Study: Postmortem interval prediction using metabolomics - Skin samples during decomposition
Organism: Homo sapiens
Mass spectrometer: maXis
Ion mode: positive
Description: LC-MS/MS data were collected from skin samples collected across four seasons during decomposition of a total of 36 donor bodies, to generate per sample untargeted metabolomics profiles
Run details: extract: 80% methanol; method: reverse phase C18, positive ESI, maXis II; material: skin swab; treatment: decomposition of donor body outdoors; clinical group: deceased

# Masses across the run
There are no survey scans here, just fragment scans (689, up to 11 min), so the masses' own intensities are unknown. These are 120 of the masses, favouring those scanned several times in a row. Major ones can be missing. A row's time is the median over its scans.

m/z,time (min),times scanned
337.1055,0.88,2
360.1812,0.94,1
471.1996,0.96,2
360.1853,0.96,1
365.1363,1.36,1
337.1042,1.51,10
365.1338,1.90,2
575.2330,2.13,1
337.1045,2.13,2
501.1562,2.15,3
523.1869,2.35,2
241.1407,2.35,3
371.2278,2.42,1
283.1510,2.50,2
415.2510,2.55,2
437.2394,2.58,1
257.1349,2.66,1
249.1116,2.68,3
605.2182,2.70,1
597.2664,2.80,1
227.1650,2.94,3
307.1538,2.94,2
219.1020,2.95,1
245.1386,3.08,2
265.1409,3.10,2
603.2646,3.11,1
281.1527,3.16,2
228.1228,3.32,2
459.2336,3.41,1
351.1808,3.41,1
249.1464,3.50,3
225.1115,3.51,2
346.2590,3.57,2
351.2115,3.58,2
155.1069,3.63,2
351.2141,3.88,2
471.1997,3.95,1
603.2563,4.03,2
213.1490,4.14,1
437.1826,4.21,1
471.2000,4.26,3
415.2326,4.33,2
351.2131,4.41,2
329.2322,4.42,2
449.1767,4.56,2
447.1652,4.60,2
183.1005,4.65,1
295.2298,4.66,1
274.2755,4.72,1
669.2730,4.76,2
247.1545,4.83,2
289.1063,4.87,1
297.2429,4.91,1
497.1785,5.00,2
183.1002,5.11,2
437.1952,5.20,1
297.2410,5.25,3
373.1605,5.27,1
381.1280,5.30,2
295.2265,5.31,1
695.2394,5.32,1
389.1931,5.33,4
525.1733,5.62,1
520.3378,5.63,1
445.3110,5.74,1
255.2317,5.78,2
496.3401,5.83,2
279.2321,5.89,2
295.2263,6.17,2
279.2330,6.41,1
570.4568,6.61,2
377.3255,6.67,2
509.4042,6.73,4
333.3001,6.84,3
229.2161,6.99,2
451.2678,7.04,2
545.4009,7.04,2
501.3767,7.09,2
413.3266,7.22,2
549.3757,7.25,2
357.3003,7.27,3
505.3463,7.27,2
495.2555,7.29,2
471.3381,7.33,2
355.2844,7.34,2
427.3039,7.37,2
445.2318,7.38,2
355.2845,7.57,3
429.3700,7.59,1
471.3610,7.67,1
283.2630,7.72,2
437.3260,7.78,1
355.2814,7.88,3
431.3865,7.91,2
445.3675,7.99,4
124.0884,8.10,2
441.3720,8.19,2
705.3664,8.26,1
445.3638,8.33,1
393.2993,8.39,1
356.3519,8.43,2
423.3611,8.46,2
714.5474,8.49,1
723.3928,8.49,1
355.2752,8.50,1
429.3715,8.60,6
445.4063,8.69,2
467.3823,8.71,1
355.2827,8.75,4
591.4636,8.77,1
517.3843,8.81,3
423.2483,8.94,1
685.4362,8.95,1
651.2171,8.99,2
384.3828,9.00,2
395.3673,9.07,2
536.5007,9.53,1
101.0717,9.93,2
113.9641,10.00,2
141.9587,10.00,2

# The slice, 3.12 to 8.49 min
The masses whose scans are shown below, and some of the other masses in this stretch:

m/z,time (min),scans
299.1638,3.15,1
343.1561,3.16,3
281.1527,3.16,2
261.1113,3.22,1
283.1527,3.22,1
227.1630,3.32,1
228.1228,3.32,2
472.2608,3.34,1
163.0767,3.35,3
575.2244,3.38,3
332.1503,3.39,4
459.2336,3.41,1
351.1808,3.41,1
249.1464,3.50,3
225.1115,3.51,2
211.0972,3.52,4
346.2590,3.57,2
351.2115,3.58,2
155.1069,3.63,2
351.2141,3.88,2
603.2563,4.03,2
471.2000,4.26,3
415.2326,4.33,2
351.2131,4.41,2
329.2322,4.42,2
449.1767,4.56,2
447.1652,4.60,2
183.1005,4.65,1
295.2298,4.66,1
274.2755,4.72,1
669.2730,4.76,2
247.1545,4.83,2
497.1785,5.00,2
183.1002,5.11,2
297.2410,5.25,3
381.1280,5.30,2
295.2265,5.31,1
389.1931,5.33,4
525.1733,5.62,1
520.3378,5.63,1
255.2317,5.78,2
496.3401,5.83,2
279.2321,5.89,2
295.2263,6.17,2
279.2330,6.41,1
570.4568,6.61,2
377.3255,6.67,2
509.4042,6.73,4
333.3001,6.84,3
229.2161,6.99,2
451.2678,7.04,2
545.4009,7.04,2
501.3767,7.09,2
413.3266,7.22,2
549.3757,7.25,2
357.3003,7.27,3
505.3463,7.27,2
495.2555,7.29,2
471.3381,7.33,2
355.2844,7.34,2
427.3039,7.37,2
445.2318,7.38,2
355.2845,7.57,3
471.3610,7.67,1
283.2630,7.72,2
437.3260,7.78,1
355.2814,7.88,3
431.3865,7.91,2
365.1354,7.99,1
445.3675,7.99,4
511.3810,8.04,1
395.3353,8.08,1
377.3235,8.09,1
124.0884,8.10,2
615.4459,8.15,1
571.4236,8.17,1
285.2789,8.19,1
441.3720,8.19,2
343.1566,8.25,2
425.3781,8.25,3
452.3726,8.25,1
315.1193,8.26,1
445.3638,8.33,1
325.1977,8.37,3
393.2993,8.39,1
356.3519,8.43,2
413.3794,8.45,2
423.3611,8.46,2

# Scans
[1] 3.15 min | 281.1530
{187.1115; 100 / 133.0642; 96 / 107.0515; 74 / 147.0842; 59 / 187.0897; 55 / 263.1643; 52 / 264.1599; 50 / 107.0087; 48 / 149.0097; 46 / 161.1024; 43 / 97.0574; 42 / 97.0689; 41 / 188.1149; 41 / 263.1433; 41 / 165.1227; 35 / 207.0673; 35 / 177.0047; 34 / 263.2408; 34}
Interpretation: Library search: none. Formula: undetermined. Neutral losses: H2O to 263.1433.

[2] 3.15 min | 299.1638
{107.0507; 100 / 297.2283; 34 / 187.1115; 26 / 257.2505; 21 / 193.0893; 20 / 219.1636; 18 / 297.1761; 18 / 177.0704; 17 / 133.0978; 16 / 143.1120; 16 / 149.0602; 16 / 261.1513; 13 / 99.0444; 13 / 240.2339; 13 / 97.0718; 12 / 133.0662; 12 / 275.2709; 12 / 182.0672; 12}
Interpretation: Best ion formula, uncertain: C19H23O3+. Some main peaks are unassigned, so the spectrum may be mixed.

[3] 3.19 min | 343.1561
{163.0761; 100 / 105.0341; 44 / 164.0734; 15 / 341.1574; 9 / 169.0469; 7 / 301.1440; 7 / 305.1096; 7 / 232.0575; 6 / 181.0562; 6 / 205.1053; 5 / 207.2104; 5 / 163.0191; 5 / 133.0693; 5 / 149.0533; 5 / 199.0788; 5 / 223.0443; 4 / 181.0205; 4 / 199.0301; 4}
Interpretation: [M+H]+ of C20H22O5; best candidate, uncertain: Di(propylene glycol) dibenzoate, CC(COCC(C)OC(=O)c1ccccc1)OC(=O)c1ccccc1. Estimated probability 0.52.
Candidates for C20H22O5 [M+H]+, with the chance of each: Di(propylene glycol) dibenzoate, CC(COCC(C)OC(=O)c1ccccc1)OC(=O)c1ccccc1, p=0.52; something else, p=0.48
Annotated peaks: 105.0341 = C7H5O+; 163.0761 = C10H11O2+; 205.1053 = C9H17O5+; 301.1440 = C18H21O4+

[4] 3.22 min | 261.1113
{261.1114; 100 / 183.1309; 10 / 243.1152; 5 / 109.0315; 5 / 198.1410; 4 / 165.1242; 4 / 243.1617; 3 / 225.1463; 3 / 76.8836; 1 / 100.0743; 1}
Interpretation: Best ion formula, uncertain: C13H18NaO4+. Another ion of the same compound would help confirm this.

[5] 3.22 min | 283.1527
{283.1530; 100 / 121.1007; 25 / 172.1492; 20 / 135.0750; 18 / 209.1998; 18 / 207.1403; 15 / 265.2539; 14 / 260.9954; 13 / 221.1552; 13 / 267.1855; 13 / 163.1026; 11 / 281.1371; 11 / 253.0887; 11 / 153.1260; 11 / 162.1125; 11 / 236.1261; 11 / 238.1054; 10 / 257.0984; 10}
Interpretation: Best ion formula, uncertain: C15H23O5+. A better scan would help confirm this.

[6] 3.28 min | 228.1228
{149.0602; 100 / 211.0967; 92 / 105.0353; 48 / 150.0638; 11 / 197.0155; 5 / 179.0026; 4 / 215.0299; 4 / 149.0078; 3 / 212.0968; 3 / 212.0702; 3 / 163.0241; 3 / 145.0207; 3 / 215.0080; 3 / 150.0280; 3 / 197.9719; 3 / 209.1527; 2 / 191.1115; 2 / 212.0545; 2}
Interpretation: Likely 2-(2-Hydroxyethoxy)ethyl benzoate, O=C(OCCOCCO)c1ccccc1 (C11H14O4, [M+NH4]+). A better scan would help confirm this. Estimated probability 0.71.
Candidates for C11H14O4 [M+NH4]+, with the chance of each: 2-(2-Hydroxyethoxy)ethyl benzoate, O=C(OCCOCCO)c1ccccc1, p=0.71; something else, p=0.29
Annotated peaks: 105.0353 = C7H5O+ benzoyl; 149.0602 = C9H9O2+ (*CCOC(=O)c1ccccc1); 211.0967 = C11H15O4+

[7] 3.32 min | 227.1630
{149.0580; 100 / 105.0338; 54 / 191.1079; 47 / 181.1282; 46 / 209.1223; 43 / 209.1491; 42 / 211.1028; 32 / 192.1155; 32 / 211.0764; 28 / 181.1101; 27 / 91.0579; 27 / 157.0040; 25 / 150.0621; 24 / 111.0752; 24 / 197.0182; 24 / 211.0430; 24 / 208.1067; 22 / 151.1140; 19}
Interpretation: Best ion formula, uncertain: C13H23O3+. A better scan would help confirm this. Some main peaks are unassigned, so the spectrum may be mixed.

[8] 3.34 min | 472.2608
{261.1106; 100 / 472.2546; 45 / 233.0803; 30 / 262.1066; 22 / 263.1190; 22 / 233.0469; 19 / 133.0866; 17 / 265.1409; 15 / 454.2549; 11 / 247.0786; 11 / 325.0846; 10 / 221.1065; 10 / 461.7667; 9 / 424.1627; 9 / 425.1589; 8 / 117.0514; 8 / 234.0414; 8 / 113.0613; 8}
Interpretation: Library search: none. Formula: undetermined. Neutral losses: H2O to 454.2549. Low-mass fragments fit 113.0613 C6H9O2+.

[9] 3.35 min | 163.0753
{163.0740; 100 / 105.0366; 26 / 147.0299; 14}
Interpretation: Ion formula C10H11O2+; adduct and structure open. A better scan would help confirm this.

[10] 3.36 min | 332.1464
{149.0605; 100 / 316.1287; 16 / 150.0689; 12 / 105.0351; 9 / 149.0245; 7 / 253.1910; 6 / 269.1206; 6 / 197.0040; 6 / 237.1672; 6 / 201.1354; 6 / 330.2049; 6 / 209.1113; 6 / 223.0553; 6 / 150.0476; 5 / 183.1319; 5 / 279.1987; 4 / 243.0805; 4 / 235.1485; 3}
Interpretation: Likely Diethylene glycol dibenzoate, O=C(OCCOCCOC(=O)c1ccccc1)c1ccccc1 (C18H18O5, [M+NH4]+). Estimated probability 0.72.
Candidates for C18H18O5 [M+NH4]+, with the chance of each: Diethylene glycol dibenzoate, O=C(OCCOCCOC(=O)c1ccccc1)c1ccccc1, p=0.72; something else, p=0.28
Annotated peaks: 105.0351 = C7H5O+ benzoyl; 149.0245 = C8H5O3+; 149.0605 = C9H9O2+ (*CCOC(=O)c1ccccc1); 243.0805 = C18H11O+

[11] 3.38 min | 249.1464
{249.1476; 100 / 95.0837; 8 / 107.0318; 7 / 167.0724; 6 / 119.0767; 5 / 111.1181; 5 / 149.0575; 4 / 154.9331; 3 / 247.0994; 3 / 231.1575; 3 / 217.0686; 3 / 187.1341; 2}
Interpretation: Best ion formula, uncertain: C15H21O3+. A better scan would help confirm this.

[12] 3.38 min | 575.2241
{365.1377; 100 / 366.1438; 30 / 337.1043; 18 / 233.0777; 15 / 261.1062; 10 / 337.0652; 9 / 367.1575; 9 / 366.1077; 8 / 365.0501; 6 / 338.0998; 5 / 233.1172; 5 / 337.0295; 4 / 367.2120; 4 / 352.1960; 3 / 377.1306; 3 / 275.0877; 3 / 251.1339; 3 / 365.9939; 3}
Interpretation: Likely formula C31H36O9 ([M+Na]+, ion C31H36NaO9+). A better scan would help confirm this. Estimated probability 0.73.
Annotated peaks: 233.0777 = C11H14NaO4+; 337.0295 = C16H10NaO7+; 337.0652 = C17H14NaO6+; 367.1575 = C22H23O5+

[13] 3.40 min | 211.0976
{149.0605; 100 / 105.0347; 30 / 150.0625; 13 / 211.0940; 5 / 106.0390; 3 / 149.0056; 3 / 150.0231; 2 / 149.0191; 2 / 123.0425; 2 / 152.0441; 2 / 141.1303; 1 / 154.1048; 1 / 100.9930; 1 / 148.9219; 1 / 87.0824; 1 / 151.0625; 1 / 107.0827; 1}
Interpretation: Likely 2-(2-Hydroxyethoxy)ethyl benzoate, O=C(OCCOCCO)c1ccccc1 (C11H14O4, [M+H]+). Estimated probability 0.77. Likely class: Benzene and substituted derivatives. A better scan would help confirm this.
Candidates for C11H14O4 [M+H]+, with the chance of each: 2-(2-Hydroxyethoxy)ethyl benzoate, O=C(OCCOCCO)c1ccccc1, p=0.77; something else, p=0.23
Annotated peaks: 105.0347 = C7H5O+ benzoyl; 149.0605 = C9H9O2+ (*CCOC(=O)c1ccccc1)

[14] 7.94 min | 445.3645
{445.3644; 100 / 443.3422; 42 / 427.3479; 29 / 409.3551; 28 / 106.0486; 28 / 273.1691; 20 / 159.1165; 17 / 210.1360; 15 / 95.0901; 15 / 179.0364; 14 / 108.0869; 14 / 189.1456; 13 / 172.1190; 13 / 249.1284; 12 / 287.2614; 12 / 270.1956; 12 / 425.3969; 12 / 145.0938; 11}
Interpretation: Best ion formula, uncertain: C29H49O3+. A better scan would help confirm this.

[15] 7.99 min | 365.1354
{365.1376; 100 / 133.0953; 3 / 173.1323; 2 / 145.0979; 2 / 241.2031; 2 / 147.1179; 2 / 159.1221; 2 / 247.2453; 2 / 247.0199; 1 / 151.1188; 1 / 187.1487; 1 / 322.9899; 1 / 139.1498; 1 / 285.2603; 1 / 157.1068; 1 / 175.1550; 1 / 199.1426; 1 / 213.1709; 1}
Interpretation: Best ion formula, uncertain: C20H22NaO5+. Another ion of the same compound would help confirm this.

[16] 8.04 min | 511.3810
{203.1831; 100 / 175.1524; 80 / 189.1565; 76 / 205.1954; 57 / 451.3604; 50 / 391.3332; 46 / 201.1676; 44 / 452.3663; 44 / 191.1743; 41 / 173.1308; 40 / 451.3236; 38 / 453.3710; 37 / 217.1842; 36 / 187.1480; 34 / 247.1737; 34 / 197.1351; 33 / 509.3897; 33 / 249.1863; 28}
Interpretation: Ion formula C33H51O4+; adduct and structure open. A better scan would help confirm this. Some main peaks are unassigned, so the spectrum may be mixed.

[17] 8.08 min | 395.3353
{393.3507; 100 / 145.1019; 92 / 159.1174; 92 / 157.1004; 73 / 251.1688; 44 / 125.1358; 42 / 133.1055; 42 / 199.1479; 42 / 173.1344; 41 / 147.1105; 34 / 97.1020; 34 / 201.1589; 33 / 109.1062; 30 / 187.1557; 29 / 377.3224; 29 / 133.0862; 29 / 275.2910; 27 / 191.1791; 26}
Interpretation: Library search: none. Formula: undetermined. Low-mass fragments fit 159.1174 C12H15+, 97.1020 C7H13+.

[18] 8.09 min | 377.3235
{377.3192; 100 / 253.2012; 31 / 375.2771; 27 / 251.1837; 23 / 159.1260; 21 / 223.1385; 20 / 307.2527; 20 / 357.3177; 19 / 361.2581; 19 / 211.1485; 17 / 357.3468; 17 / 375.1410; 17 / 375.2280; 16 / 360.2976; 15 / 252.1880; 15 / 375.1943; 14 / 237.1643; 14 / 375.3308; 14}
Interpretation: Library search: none. Formula: undetermined. Neutral losses: NH3 to 360.2976, HF to 357.3177.

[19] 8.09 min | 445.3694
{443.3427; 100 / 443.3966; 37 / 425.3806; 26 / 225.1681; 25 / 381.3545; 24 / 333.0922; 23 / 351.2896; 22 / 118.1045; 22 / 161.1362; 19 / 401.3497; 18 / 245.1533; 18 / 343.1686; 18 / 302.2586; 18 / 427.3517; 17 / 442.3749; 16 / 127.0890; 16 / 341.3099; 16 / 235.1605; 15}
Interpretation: Best ion formula, uncertain: C29H49O3+. A better scan would help confirm this. Some main peaks are unassigned, so the spectrum may be mixed.

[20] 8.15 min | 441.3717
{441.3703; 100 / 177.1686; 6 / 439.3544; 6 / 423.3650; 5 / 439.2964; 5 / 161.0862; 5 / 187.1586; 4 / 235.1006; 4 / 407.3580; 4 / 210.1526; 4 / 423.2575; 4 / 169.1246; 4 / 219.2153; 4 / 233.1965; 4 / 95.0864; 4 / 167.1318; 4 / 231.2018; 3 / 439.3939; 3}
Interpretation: Best ion formula, uncertain: C30H49O2+.

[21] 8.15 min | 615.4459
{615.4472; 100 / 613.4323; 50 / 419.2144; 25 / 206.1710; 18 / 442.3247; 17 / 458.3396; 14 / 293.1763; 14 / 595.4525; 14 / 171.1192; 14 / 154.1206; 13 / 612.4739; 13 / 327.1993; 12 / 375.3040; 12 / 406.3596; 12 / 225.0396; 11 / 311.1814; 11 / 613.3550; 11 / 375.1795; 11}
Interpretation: Best ion formula, uncertain: C32H64NaO9+. Another ion of the same compound would help confirm this.

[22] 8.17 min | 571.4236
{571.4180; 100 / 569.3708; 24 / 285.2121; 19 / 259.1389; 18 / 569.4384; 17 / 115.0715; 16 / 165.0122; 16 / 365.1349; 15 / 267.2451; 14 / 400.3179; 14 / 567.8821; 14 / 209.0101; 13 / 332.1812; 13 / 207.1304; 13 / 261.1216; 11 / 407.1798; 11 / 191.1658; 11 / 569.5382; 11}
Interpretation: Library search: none. Formula: undetermined.

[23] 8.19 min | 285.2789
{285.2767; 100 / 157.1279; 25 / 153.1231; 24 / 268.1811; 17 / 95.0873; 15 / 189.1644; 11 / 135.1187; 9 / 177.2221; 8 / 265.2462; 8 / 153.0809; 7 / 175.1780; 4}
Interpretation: Best ion formula, uncertain: C18H37O2+. A better scan would help confirm this.

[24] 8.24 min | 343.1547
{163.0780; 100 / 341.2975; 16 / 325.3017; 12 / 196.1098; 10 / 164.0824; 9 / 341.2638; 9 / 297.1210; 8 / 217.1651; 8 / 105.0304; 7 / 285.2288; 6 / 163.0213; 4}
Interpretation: Ion formula C20H23O5+; adduct and structure open. A better scan would help confirm this. Some main peaks are unassigned, so the spectrum may be mixed.

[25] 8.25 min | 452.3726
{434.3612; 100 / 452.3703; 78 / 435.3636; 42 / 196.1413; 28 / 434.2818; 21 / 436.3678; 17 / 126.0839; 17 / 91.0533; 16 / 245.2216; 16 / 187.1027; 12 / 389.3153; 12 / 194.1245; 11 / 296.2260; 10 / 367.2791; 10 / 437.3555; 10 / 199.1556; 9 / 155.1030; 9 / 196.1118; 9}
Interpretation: Best ion formula, uncertain: C27H50NO4+.

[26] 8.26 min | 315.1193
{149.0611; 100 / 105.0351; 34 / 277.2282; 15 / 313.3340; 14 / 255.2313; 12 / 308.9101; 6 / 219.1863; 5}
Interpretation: Best ion formula, uncertain: C16H20NaO5+. Estimated probability 0.63.
Candidates for C16H20O5 [M+Na]+, with the chance of each: 2-[2-(2-prop-2-ynoxyethoxy)ethoxy]ethyl benzoate, C#CCOCCOCCOCCOC(=O)c1ccccc1, p=0.24; something else, p=0.76
Annotated peaks: 105.0351 = C7H5O+; 149.0611 = C9H9O2+

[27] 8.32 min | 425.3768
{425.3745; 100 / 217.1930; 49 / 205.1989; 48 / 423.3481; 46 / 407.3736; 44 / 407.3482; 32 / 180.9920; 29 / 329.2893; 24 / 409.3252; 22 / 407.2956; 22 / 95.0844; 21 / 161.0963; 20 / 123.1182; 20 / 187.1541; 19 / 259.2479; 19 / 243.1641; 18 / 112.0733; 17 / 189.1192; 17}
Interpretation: Best ion formula, uncertain: C30H49O+. Some main peaks are unassigned, so the spectrum may be mixed.

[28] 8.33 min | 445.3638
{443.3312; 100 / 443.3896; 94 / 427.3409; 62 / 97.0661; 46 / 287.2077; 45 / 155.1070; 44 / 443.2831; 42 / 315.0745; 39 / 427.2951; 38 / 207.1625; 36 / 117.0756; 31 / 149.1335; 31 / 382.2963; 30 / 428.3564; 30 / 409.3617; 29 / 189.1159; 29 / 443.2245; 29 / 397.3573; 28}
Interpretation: Best ion formula, uncertain: C29H49O3+. A better scan would help confirm this. Some main peaks are unassigned, so the spectrum may be mixed.

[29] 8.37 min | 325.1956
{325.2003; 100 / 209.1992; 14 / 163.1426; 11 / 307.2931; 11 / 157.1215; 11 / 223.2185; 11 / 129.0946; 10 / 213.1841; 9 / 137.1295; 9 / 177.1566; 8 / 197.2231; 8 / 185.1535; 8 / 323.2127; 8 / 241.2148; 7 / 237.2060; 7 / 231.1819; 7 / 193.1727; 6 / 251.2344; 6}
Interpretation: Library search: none. Formula: undetermined. Neutral losses: C6H10O5 to 163.1426. Low-mass fragments fit 163.1426 C7H19N2O2+.

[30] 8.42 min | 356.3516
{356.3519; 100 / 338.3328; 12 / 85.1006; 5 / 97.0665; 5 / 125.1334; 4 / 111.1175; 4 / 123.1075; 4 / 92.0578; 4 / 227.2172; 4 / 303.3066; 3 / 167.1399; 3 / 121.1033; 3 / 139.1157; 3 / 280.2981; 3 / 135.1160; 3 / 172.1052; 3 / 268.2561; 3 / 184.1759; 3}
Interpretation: Best ion formula, uncertain: C22H46NO2+.

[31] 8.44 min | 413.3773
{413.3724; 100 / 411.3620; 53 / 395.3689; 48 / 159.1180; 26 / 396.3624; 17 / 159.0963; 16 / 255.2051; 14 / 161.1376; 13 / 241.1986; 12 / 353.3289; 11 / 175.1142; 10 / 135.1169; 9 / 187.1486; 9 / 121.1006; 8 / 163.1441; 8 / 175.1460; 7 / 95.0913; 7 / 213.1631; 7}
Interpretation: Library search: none. Formula candidates: C29H49O+ 0.84. If C29H49O+: assigned product ions: 395.3689 C29H47+, 213.1631 C16H21+, 187.1486 C14H19+, 159.1180 C12H15+, 135.1169 C10H15+, 121.1006 C9H13+. Neutral losses: H2O to 395.3689.

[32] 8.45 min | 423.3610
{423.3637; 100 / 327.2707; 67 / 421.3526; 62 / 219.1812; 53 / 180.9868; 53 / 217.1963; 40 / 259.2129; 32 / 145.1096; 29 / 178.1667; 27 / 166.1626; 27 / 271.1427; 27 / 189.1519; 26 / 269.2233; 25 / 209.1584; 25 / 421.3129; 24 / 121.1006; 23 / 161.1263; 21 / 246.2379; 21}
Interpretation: Best ion formula, uncertain: C30H47O+. A better scan would help confirm this. Some main peaks are unassigned, so the spectrum may be mixed.

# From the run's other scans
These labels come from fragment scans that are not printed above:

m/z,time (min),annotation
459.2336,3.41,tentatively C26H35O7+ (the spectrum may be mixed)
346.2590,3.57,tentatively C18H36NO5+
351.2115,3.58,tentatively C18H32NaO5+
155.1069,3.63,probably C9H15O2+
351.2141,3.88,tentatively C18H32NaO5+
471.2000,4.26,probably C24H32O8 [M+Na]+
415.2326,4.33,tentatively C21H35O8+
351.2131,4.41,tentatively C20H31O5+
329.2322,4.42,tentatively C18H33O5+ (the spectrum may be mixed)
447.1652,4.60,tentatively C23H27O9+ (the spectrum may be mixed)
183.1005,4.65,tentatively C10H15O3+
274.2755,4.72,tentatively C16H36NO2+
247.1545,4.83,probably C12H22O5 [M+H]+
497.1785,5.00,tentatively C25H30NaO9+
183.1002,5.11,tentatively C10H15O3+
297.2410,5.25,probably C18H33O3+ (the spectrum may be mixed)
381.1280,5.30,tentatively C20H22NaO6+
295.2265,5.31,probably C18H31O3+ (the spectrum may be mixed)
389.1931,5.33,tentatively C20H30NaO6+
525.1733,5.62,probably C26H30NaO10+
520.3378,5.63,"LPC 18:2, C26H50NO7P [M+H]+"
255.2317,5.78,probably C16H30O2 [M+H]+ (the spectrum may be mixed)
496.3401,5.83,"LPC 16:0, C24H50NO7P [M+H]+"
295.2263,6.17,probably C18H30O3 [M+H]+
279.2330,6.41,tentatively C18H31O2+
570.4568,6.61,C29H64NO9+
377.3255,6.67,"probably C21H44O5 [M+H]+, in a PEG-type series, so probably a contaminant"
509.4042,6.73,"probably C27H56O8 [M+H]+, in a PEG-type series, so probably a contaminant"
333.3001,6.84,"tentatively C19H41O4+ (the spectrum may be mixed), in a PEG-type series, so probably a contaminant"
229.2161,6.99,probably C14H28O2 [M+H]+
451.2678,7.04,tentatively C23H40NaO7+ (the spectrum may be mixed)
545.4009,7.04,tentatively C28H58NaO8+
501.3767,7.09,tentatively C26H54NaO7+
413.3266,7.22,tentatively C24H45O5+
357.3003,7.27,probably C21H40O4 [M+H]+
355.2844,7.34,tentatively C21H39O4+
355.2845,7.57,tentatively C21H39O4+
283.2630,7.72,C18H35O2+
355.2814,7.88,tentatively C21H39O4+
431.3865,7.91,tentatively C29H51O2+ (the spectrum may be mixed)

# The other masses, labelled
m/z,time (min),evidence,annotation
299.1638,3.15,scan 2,tentatively C19H23O3+ (the spectrum may be mixed)
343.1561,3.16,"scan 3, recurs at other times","tentatively Di(propylene glycol) dibenzoate, C20H22O5 [M+H]+, usually a lab contaminant (perhaps background, or a peak's tail)"
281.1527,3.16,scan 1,unknown
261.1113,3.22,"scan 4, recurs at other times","tentatively C13H18NaO4+ (perhaps background, or a peak's tail)"
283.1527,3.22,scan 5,tentatively C15H23O5+
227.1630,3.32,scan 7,tentatively C13H23O3+ (the spectrum may be mixed)
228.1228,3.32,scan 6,"likely 2-(2-Hydroxyethoxy)ethyl benzoate, C11H14O4 [M+NH4]+, usually a lab contaminant"
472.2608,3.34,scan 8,unknown
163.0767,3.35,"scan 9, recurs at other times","probably C10H11O2+ (perhaps background, or a peak's tail)"
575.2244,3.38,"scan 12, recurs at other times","probably C31H36O9 [M+Na]+ (perhaps background, or a peak's tail)"
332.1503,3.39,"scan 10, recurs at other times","likely Diethylene glycol dibenzoate, C18H18O5 [M+NH4]+, usually a lab contaminant (perhaps background, or a peak's tail)"
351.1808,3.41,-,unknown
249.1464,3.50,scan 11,tentatively C15H21O3+
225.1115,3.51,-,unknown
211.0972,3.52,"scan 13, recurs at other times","likely 2-(2-Hydroxyethoxy)ethyl benzoate, C11H14O4 [M+H]+, usually a lab contaminant (perhaps background, or a peak's tail)"
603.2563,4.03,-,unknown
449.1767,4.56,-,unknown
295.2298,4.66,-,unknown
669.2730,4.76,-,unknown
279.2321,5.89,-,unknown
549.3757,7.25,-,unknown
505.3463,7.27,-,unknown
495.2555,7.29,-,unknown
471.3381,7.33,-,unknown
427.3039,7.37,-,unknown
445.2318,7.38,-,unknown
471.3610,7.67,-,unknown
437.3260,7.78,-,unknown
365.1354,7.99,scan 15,tentatively C20H22NaO5+
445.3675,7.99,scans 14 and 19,tentatively C29H49O3+
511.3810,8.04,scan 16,probably C33H51O4+ (the spectrum may be mixed)
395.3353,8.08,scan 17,unknown
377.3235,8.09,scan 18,unknown
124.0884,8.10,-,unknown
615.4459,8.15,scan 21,tentatively C32H64NaO9+
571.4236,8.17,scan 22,unknown
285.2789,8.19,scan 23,tentatively C18H37O2+
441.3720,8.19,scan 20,tentatively C30H49O2+
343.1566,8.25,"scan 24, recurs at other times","probably C20H23O5+ (the spectrum may be mixed) (perhaps background, or a peak's tail)"
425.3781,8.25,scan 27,tentatively C30H49O+ (the spectrum may be mixed)
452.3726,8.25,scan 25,tentatively C27H50NO4+
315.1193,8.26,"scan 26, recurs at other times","tentatively C16H20NaO5+ (perhaps background, or a peak's tail)"
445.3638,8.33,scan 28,tentatively C29H49O3+ (the spectrum may be mixed)
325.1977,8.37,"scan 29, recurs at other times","unknown (perhaps background, or a peak's tail)"
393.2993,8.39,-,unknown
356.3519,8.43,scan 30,tentatively C22H46NO2+
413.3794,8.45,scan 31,unknown
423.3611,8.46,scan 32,tentatively C30H47O+ (the spectrum may be mixed)